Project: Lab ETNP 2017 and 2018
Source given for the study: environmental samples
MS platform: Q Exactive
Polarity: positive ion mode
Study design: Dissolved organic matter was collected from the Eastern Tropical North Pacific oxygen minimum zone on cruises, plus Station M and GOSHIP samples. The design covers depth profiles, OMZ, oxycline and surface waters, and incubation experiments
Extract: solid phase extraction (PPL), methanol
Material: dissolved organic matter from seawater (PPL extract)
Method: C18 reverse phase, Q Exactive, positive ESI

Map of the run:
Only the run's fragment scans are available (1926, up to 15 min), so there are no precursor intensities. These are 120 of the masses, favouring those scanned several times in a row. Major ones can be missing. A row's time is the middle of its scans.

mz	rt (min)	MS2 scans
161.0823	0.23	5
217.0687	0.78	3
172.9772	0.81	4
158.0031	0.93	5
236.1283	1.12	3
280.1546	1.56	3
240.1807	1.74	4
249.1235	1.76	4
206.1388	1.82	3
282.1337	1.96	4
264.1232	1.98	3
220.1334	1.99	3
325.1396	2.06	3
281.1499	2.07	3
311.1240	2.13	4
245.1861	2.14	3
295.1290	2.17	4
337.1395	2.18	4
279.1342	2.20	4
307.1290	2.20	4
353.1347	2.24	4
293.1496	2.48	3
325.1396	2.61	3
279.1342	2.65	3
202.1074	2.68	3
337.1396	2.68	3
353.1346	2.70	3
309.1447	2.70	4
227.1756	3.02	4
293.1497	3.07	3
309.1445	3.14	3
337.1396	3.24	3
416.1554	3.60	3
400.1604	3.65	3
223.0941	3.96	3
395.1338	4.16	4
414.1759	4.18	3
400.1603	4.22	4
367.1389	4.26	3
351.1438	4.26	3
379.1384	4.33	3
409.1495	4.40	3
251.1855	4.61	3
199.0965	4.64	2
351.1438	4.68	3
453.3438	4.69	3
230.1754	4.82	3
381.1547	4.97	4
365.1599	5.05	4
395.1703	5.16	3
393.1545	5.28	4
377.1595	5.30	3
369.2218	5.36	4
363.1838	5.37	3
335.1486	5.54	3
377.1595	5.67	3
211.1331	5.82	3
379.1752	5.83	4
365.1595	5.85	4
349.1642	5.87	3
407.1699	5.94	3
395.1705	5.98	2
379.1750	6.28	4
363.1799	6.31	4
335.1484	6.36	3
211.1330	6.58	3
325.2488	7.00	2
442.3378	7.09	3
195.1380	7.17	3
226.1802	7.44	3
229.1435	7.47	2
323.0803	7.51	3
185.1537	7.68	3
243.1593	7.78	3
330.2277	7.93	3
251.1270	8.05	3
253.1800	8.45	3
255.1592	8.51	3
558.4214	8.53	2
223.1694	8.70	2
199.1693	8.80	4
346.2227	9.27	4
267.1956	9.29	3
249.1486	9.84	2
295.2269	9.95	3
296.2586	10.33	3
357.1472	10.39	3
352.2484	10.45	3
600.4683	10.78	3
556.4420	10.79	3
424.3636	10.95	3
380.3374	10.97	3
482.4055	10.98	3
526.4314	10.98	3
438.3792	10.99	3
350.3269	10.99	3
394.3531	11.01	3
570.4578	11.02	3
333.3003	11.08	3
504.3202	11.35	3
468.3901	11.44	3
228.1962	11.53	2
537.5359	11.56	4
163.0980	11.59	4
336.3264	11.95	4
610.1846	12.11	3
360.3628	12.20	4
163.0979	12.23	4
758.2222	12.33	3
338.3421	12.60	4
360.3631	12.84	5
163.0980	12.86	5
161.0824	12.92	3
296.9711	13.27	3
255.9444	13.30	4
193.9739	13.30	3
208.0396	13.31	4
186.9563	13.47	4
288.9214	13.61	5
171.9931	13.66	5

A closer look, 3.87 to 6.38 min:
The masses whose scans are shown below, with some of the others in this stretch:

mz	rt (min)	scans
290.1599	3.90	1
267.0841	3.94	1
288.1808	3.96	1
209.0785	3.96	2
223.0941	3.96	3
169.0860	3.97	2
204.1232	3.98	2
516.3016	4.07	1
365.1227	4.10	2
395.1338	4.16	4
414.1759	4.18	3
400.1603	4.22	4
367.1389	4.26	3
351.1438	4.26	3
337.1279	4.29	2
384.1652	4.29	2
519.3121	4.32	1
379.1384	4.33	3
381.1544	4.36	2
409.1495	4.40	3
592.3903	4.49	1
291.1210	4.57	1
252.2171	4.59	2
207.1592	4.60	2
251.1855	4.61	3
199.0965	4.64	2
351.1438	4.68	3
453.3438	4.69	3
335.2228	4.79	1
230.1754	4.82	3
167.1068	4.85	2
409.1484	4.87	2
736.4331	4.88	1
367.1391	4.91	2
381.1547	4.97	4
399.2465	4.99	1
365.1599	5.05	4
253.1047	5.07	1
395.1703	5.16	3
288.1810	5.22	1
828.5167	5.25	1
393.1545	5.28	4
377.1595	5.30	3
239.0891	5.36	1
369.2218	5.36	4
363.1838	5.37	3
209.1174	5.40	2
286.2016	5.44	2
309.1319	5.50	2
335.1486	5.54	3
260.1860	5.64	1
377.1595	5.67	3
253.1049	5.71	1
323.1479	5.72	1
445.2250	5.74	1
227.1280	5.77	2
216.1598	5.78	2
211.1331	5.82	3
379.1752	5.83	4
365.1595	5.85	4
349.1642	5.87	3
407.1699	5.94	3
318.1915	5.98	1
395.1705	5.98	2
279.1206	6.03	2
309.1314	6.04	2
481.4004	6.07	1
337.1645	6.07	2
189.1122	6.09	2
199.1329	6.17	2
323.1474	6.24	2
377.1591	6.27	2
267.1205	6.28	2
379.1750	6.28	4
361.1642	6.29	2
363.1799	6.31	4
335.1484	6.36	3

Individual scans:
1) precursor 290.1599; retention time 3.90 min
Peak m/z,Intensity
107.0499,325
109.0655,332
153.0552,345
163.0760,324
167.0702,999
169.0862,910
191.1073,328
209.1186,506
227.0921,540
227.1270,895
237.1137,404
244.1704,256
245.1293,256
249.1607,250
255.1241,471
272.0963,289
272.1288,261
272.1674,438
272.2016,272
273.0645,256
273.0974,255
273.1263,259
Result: Best ion formula, uncertain: C13H24NO6+. A better scan would help confirm this. Confidence 0.76.
Peak formulas, by exact mass:
227.1270 C12H19O4+
227.0921 C11H15O5+
191.1073 C12H15O2+
169.0862 C9H13O3+
163.0760 C10H11O2+
153.0552 C8H9O3+
109.0655 C7H9O+
107.0499 C7H7O+

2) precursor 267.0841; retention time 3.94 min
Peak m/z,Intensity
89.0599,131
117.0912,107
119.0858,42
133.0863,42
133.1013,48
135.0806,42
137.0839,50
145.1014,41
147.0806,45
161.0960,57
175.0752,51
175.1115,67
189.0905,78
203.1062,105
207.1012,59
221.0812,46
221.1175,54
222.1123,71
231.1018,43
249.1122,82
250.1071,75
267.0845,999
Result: Ion formula C11H16NaO6+; adduct and structure open. Another ion of the same compound would help confirm this.

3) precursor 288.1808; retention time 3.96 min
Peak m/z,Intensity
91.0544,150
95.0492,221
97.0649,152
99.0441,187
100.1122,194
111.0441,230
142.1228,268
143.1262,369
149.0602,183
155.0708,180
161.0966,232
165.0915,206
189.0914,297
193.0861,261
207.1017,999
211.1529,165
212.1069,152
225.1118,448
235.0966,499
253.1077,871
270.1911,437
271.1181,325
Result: Best ion formula, uncertain: C14H26NO5+. Confidence 0.67.
Peak formulas, by exact mass:
225.1118 C12H17O4+
207.1017 C12H15O3+
193.0861 C11H13O3+
189.0914 C12H13O2+
161.0966 C11H13O+
155.0708 C8H11O3+
149.0602 C9H9O2+
142.1228 C8H16NO+
111.0441 C6H7O2+
100.1122 C6H14N+
99.0441 C5H7O2+
97.0649 C6H9O+
95.0492 C6H7O+
91.0544 C7H7+

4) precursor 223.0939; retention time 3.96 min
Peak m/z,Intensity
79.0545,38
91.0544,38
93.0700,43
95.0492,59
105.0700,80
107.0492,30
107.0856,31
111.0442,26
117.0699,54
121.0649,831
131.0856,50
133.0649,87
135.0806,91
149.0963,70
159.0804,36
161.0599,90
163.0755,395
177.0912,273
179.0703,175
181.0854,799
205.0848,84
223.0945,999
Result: Likely formula C10H16O4 ([M+Na]+, ion C10H16NaO4+). A better scan would help confirm this. Confidence 0.81.
Possible structures for C10H16O4 [M+Na]+ (probability):
0.08 Camphoric acid, CC1(C(=O)O)CCC(C(=O)O)C1(C)C
0.92 not listed
Peak formulas, by exact mass:
223.0945 precursor
181.0854 C10H13O3+
163.0755 C10H11O2+
149.0963 C10H13O+
135.0806 C9H11O+
133.0649 C9H9O+
131.0856 C10H11+
121.0649 C8H9O+
117.0699 C9H9+
105.0700 C8H9+
95.0492 C6H7O+
93.0700 C7H9+
91.0544 C7H7+
79.0545 C6H7+

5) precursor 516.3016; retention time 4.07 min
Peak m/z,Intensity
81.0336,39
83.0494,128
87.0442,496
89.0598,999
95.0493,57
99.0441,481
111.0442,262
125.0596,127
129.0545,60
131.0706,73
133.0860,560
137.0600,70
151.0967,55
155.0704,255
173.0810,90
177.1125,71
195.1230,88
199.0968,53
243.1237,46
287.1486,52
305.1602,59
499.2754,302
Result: Best ion formula, uncertain: C22H46NO12+. Confidence 0.69.
Possible structures for C22H42O12 [M+NH4]+ (probability):
0.28 OCCOCCOCCOCCOC1COC2C(OCCOCCOCCOCCO)COC12
0.06 O=C(CCCCC(=O)OCCOCCOCCOCCO)OCCOCCOCCOCCO
0.03 OCCOCCOCCOCCOCCOC1COC2C(OCCOCCOCCO)COC12 (in silico)
0.63 not listed
Peak formulas, by exact mass:
499.2754 C22H43O12+
243.1237 C12H19O5+
199.0968 C10H15O4+
195.1230 C8H19O5+
177.1125 C8H17O4+
173.0810 C8H13O4+
155.0704 C8H11O3+
151.0967 C6H15O4+
137.0600 C8H9O2+
133.0860 C6H13O3+
131.0706 C6H11O3+
129.0545 C6H9O3+
125.0596 C7H9O2+
111.0442 C6H7O2+
99.0441 C5H7O2+
95.0493 C6H7O+
89.0598 C4H9O2+
87.0442 C4H7O2+
83.0494 C5H7O+

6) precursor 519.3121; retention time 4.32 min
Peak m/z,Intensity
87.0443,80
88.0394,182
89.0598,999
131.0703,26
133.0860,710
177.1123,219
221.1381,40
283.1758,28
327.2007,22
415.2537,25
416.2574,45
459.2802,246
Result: Likely formula C21H43NO12 ([M+NH4]+, ion C21H47N2O12+). Confidence 0.80.
Possible structures for C21H43NO12 [M+NH4]+ (probability):
0.22 NC(=O)OCCOCCOCCOCCOCCOCCOCCOCCOCCOCCO (in silico)
0.78 not listed
Peak formulas, by exact mass:
459.2802 C20H43O11+
177.1123 C8H17O4+
133.0860 C6H13O3+
89.0598 C4H9O2+
88.0394 C3H6NO2+
87.0443 C4H7O2+

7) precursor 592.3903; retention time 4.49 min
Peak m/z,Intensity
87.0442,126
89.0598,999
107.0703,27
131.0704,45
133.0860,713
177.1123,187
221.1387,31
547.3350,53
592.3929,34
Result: Likely formula C26H54O13 ([M+NH4]+, ion C26H58NO13+). Confidence 0.77. Class: Organooxygen compounds.
Possible structures for C26H54O13 [M+NH4]+ (probability):
0.43 CCOCCOCCOCCOCCOCCOCCOCCOCCOCCOCCOCCOCCO
0.05 OCCOCCOCCOCCOCCOCCCCOCCOCCOCCOCCOCCOCCO
0.52 not listed
Peak formulas, by exact mass:
592.3929 precursor
177.1123 C8H17O4+
133.0860 C6H13O3+
131.0704 C6H11O3+
89.0598 C4H9O2+
87.0442 C4H7O2+

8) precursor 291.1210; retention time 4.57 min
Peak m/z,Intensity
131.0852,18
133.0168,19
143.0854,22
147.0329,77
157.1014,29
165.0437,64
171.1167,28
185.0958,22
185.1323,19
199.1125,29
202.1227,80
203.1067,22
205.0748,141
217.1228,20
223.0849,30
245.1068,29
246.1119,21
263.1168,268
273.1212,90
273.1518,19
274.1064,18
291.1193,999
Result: Best ion formula, uncertain: C14H20NaO5+. A better scan would help confirm this.

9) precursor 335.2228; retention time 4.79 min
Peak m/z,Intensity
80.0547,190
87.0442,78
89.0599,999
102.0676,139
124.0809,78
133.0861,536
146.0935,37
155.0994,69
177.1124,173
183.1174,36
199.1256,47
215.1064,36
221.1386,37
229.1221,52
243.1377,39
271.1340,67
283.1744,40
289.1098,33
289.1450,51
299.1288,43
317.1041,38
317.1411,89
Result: Likely formula C20H30O4 ([M+H]+, ion C20H31O4+). Confidence 0.79.
Possible structures for C20H30O4 [M+H]+ (probability):
0.10 Prostaglandin J2, CCCCCC(O)C=CC1C(=O)C=CC1CC=CCCCC(=O)O
0.90 not listed
Peak formulas, by exact mass:
87.0442 C4H7O2+

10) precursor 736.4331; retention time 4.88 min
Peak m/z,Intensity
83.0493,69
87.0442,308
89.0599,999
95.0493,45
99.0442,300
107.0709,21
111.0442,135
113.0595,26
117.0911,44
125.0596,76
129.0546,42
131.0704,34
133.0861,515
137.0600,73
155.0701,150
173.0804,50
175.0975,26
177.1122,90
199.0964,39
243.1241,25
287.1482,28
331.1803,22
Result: Likely formula C32H62O17 ([M+NH4]+, ion C32H66NO17+). Confidence 0.87.
Possible structures for C32H62O17 [M+NH4]+ (probability):
0.12 OCCOCCOCCOCCOCCOCCOCCOC1COC2C(OCCOCCOCCOCCOCCOCCO)COC12 (in silico)
0.88 not listed
Peak formulas, by exact mass:
177.1122 C8H17O4+
173.0804 C8H13O4+
155.0701 C8H11O3+
137.0600 C8H9O2+
133.0861 C6H13O3+
129.0546 C6H9O3+
125.0596 C7H9O2+
117.0911 C6H13O2+
111.0442 C6H7O2+
99.0442 C5H7O2+
95.0493 C6H7O+
89.0599 C4H9O2+
87.0442 C4H7O2+
83.0493 C5H7O+

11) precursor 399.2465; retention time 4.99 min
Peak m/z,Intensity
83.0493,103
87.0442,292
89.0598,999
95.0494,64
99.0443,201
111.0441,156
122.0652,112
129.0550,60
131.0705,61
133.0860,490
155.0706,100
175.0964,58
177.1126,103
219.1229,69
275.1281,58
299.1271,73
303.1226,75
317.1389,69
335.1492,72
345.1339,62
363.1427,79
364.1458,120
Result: By mass alone: 155.0706 C8H11O3+, 133.0860 C6H13O3+, 131.0705 C6H11O3+, 129.0550 C6H9O3+, 111.0441 C6H7O2+, 99.0443 C5H7O2+, 95.0494 C6H7O+, 89.0598 C4H9O2+, 87.0442 C4H7O2+, 83.0493 C5H7O+.

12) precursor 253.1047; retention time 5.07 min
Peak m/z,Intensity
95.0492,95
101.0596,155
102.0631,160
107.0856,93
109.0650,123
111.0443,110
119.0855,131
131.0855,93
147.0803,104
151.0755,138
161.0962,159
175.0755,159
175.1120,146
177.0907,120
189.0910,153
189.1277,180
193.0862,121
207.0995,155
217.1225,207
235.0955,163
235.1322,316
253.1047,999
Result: Likely formula C11H18O5 ([M+Na]+, ion C11H18NaO5+). A better scan would help confirm this. Confidence 0.77.
Peak formulas, by exact mass:
253.1047 precursor
207.0995 C10H16NaO3+
193.0862 C11H13O3+
177.0907 C11H13O2+
175.0755 C11H11O2+
161.0962 C11H13O+
151.0755 C9H11O2+
147.0803 C10H11O+
131.0855 C10H11+
119.0855 C9H11+
111.0443 C6H7O2+
109.0650 C7H9O+
107.0856 C8H11+
101.0596 C5H9O2+
95.0492 C6H7O+

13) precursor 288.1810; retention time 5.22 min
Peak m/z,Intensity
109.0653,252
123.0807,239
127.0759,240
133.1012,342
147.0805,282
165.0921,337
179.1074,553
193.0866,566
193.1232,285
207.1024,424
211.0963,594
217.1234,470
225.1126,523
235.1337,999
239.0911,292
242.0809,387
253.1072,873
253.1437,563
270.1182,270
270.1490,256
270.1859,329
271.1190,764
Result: Best ion formula, uncertain: C14H26NO5+. Confidence 0.70.
Peak formulas, by exact mass:
253.1437 C14H21O4+
235.1337 C14H19O3+
225.1126 C12H17O4+
217.1234 C14H17O2+
211.0963 C11H15O4+
207.1024 C12H15O3+
193.1232 C12H17O2+
193.0866 C11H13O3+
179.1074 C11H15O2+
147.0805 C10H11O+
133.1012 C10H13+
127.0759 C7H11O2+
123.0807 C8H11O+
109.0653 C7H9O+

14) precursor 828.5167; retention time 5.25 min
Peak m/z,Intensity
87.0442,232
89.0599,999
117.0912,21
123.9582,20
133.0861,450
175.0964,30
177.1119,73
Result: Likely OCCOCCOCCOCCOCCOCCOCCOCCOCCOCCOCCOCCOCCOCCOCCOCCOCCOCCO (C36H74O19, [M+NH4]+). Confidence 0.70. Class: Organooxygen compounds.
Possible structures for C36H74O19 [M+NH4]+ (probability):
0.70 OCCOCCOCCOCCOCCOCCOCCOCCOCCOCCOCCOCCOCCOCCOCCOCCOCCOCCO
0.30 not listed
Peak formulas, by exact mass:
177.1119 C8H17O4+ (*CCOCCOCCOCCO)
133.0861 C6H13O3+ (*CCOCCOCCO)
89.0599 C4H9O2+ (*CCOCCO)
87.0442 C4H7O2+

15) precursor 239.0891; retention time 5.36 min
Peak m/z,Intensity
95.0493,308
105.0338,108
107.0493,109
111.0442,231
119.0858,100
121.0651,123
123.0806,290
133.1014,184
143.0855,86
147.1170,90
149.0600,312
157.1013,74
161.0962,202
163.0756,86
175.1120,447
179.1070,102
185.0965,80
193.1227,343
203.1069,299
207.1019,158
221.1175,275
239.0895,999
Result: Ion formula C10H16NaO5+; adduct and structure open. Another ion of the same compound would help confirm this.

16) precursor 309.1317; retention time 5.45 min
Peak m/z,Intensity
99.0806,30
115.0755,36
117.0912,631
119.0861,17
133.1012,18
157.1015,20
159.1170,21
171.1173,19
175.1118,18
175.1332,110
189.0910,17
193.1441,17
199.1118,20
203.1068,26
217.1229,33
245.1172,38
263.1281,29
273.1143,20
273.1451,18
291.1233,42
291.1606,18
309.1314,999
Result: By mass alone: 117.0912 C6H13O2+, 115.0755 C6H11O2+.

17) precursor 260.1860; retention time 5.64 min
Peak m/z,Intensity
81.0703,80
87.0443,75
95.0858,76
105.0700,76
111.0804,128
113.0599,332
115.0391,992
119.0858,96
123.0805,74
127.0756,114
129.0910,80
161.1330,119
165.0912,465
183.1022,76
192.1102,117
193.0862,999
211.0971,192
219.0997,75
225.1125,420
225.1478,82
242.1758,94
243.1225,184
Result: Likely formula C13H22O4 ([M+NH4]+, ion C13H26NO4+). Confidence 0.87.
Peak formulas, by exact mass:
242.1758 C13H24NO3+
225.1478 C13H21O3+
183.1022 C10H15O3+
165.0912 C10H13O2+
161.1330 C12H17+
129.0910 C7H13O2+
127.0756 C7H11O2+
123.0805 C8H11O+
119.0858 C9H11+
115.0391 C5H7O3+
113.0599 C6H9O2+
111.0804 C7H11O+
105.0700 C8H9+
95.0858 C7H11+
87.0443 C4H7O2+
81.0703 C6H9+

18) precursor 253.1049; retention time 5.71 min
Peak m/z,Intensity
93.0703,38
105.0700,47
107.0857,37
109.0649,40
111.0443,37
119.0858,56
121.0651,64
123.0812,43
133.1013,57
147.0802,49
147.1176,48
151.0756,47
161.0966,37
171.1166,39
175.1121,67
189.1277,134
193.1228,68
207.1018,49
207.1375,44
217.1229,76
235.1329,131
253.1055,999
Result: Likely formula C11H18O5 ([M+Na]+, ion C11H18NaO5+). Confidence 0.82.
Peak formulas, by exact mass:
253.1055 precursor
161.0966 C11H13O+
151.0756 C9H11O2+
147.0802 C10H11O+
133.1013 C10H13+
123.0812 C8H11O+
121.0651 C8H9O+
119.0858 C9H11+
111.0443 C6H7O2+
109.0649 C7H9O+
107.0857 C8H11+
105.0700 C8H9+
93.0703 C7H9+

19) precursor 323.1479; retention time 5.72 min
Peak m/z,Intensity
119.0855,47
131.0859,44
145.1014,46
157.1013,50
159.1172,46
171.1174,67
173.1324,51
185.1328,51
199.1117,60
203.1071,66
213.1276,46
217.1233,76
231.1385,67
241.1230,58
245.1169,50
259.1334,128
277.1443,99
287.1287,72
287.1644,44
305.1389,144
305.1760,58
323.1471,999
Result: By mass alone: 173.1324 C13H17+, 171.1174 C13H15+, 159.1172 C12H15+, 157.1013 C12H13+, 145.1014 C11H13+, 131.0859 C10H11+, 119.0855 C9H11+. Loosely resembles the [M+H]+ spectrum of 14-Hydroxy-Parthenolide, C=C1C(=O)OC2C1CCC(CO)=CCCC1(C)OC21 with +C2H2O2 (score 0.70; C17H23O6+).

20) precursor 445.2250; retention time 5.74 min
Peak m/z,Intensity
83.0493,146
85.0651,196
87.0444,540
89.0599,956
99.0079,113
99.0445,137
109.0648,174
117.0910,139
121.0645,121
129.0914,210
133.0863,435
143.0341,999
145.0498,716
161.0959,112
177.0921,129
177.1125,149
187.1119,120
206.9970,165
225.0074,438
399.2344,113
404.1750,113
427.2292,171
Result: By mass alone: 161.0959 C11H13O+, 145.0498 C6H9O4+, 143.0341 C6H7O4+, 133.0863 C6H13O3+, 129.0914 C7H13O2+, 121.0645 C8H9O+, 117.0910 C6H13O2+, 109.0648 C7H9O+, 99.0445 C5H7O2+, 99.0079 C4H3O3+, 89.0599 C4H9O2+, 87.0444 C4H7O2+, 85.0651 C5H9O+, 83.0493 C5H7O+.

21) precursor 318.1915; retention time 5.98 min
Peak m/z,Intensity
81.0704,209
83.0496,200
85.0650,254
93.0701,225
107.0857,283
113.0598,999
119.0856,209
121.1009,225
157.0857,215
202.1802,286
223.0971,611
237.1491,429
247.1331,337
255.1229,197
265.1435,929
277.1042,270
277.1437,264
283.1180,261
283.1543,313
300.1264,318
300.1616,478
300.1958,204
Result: Best ion formula, uncertain: C15H28NO6+. Confidence 0.70.
Peak formulas, by exact mass:
283.1543 C15H23O5+
265.1435 C15H21O4+
255.1229 C13H19O5+
247.1331 C15H19O3+
237.1491 C14H21O3+
223.0971 C12H15O4+
202.1802 C11H24NO2+
157.0857 C8H13O3+
121.1009 C9H13+
119.0856 C9H11+
113.0598 C6H9O2+
107.0857 C8H11+
93.0701 C7H9+
85.0650 C5H9O+
83.0496 C5H7O+
81.0704 C6H9+

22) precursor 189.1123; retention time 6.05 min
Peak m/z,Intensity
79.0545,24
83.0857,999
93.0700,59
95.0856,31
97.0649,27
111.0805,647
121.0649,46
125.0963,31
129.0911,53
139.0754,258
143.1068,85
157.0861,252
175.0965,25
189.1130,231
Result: [M+H]+ of C9H16O4; a weak lead is Suberic acid monomethyl ester, COC(=O)CCCCCCC(=O)O or something close to it. Confidence 0.51.
Possible structures for C9H16O4 [M+H]+ (probability):
0.35 Suberic acid monomethyl ester, COC(=O)CCCCCCC(=O)O
0.10 Azelaic acid, O=C(O)CCCCCCCC(=O)O
0.55 not listed
Peak formulas, by exact mass:
189.1130 precursor
157.0861 C8H13O3+
143.1068 C8H15O2+
139.0754 C8H11O2+
129.0911 C7H13O2+
121.0649 C8H9O+
111.0805 C7H11O+
93.0700 C7H9+
83.0857 C6H11+

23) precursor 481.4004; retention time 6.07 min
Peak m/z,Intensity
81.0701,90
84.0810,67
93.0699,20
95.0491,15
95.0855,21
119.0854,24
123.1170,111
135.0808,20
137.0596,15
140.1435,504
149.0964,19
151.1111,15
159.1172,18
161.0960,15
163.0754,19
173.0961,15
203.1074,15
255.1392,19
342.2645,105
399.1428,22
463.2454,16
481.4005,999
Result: Likely Bis(2,2,6,6-tetramethyl-4-piperidyl)sebacate, CC1(C)CC(OC(=O)CCCCCCCCC(=O)OC2CC(C)(C)NC(C)(C)C2)CC(C)(C)N1 (C28H52N2O4, [M+H]+). Confidence 0.77. Class: Fatty Acyls.
Possible structures for C28H52N2O4 [M+H]+ (probability):
0.77 Bis(2,2,6,6-tetramethyl-4-piperidyl)sebacate, CC1(C)CC(OC(=O)CCCCCCCCC(=O)OC2CC(C)(C)NC(C)(C)C2)CC(C)(C)N1
0.23 not listed
Peak formulas, by exact mass:
481.4005 precursor
342.2645 C19H36NO4+ (*OC(=O)CCCCCCCCC(=O)OC1CC(C)(C)NC(C)(C)C1)
140.1435 C9H18N+ (*C1CC(C)(C)NC(C)(C)C1)
135.0808 C9H11O+
123.1170 C9H15+
119.0854 C9H11+
95.0855 C7H11+
93.0699 C7H9+
84.0810 C5H10N+ tetrahydropyridinium (piperidine type)
81.0701 C6H9+

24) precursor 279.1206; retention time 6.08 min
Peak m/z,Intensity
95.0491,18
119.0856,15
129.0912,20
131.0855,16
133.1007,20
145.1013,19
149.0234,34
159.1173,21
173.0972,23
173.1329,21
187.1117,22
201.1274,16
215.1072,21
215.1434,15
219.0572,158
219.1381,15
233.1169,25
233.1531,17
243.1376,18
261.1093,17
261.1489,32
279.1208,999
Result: Ion formula C13H20NaO5+; adduct and structure open. Another ion of the same compound would help confirm this.

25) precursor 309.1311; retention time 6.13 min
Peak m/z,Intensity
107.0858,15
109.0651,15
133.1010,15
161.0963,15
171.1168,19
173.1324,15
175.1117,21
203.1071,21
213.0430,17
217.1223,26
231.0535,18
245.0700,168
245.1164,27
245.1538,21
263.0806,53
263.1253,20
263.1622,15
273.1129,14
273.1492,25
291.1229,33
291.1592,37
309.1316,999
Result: Best ion formula, uncertain: C14H22NaO6+. This spectrum alone may not be enough to confirm it.

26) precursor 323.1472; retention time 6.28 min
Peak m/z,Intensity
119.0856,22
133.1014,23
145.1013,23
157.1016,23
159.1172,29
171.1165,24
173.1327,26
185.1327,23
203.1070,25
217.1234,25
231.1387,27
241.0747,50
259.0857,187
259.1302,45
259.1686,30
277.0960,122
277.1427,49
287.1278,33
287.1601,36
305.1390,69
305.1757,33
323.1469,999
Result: Best ion formula, uncertain: C15H24NaO6+. A better scan would help confirm this.

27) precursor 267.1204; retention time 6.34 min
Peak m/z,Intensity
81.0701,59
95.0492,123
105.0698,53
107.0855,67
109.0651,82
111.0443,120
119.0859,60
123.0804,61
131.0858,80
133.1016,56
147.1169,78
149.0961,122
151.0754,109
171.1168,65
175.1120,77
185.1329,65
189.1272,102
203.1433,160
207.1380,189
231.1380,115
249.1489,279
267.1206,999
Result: Best ion formula, uncertain: C12H20NaO5+. Confidence 0.61.
Peak formulas, by exact mass:
267.1206 precursor
175.1120 C12H15O+
151.0754 C9H11O2+
149.0961 C10H13O+
147.1169 C11H15+
133.1016 C10H13+
131.0858 C10H11+
123.0804 C8H11O+
119.0859 C9H11+
111.0443 C6H7O2+
109.0651 C7H9O+
107.0855 C8H11+
105.0698 C8H9+
95.0492 C6H7O+
81.0701 C6H9+

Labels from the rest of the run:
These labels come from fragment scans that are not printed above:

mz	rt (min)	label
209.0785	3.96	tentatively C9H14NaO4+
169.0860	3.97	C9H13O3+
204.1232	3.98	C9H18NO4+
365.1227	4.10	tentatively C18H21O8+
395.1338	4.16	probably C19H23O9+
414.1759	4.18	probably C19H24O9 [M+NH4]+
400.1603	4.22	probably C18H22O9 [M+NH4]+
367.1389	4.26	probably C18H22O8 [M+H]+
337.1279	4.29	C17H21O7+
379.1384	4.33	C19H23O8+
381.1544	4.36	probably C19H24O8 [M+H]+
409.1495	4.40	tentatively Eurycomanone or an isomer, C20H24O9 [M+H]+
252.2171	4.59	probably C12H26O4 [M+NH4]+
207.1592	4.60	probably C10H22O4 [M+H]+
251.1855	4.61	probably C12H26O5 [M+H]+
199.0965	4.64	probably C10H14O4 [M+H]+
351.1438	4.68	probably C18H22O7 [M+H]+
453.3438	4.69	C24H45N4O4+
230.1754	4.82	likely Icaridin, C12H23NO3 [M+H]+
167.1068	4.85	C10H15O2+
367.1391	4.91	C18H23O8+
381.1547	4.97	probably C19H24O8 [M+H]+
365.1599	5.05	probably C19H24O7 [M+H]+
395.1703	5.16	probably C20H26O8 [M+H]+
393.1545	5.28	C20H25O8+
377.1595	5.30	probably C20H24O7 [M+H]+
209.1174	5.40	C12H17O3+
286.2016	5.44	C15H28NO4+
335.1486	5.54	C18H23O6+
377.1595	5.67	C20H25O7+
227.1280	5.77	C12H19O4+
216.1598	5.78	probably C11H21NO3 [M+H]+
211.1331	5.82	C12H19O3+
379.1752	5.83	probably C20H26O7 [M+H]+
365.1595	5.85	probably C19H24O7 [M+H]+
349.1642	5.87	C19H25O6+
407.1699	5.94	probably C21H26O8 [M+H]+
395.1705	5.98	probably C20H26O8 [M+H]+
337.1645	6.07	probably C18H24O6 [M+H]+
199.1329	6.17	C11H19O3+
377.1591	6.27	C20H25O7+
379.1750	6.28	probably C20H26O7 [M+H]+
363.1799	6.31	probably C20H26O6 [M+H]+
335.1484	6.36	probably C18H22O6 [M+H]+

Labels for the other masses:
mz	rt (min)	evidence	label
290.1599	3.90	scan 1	tentatively C13H24NO6+
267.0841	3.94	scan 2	probably C11H16NaO6+
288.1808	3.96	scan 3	tentatively C14H26NO5+
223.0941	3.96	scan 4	probably C10H16O4 [M+Na]+
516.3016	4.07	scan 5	tentatively C22H46NO12+, in a PEG-type series, so probably a contaminant
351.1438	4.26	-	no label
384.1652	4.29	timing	probably [M+NH4]+ of the molecule that gives 367.1389 (C18H22O8)
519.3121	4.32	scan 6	probably C21H43NO12 [M+NH4]+
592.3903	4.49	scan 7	probably C26H54O13 [M+NH4]+, in a PEG-type series, so probably a contaminant
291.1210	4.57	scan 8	tentatively C14H20NaO5+
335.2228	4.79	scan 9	probably C20H30O4 [M+H]+
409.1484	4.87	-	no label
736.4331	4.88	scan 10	probably C32H62O17 [M+NH4]+, in a PEG-type series, so probably a contaminant
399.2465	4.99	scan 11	no label
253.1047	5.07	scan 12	probably C11H18O5 [M+Na]+
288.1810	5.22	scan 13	tentatively C14H26NO5+
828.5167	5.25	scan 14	likely OCCOCCOCCOCCOCCOCCOCCOCCOCCOCCOCCOCCOCCOCCOCCOCCOCCOCCO, C36H74O19 [M+NH4]+, usually a lab contaminant
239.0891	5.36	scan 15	probably C10H16NaO5+
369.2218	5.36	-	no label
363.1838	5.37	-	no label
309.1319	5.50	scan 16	no label
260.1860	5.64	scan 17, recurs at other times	probably C13H22O4 [M+NH4]+ (perhaps background, or a peak's tail)
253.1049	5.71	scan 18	probably C11H18O5 [M+Na]+
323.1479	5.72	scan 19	no label
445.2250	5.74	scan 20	no label
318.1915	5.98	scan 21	tentatively C15H28NO6+
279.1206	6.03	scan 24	probably C13H20NaO5+
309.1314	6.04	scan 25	tentatively C14H22NaO6+
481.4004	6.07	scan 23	likely Bis(2,2,6,6-tetramethyl-4-piperidyl)sebacate, C28H52N2O4 [M+H]+, usually a lab contaminant
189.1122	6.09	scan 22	tentatively Suberic acid monomethyl ester or an isomer, C9H16O4 [M+H]+
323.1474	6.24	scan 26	tentatively C15H24NaO6+
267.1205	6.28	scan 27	tentatively C12H20NaO5+
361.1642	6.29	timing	probably [M+H-H2O]+ of the molecule that gives 379.1750 (C20H26O7)

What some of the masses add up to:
- At 4.26 min, 2 masses probably come from one molecule, C18H22O8: 367.1389 [M+H]+ and 384.1652 [M+NH4]+.
- At 6.28 min, 2 masses probably come from one molecule, C20H26O7: 379.1750 [M+H]+ and 361.1642 [M+H-H2O]+.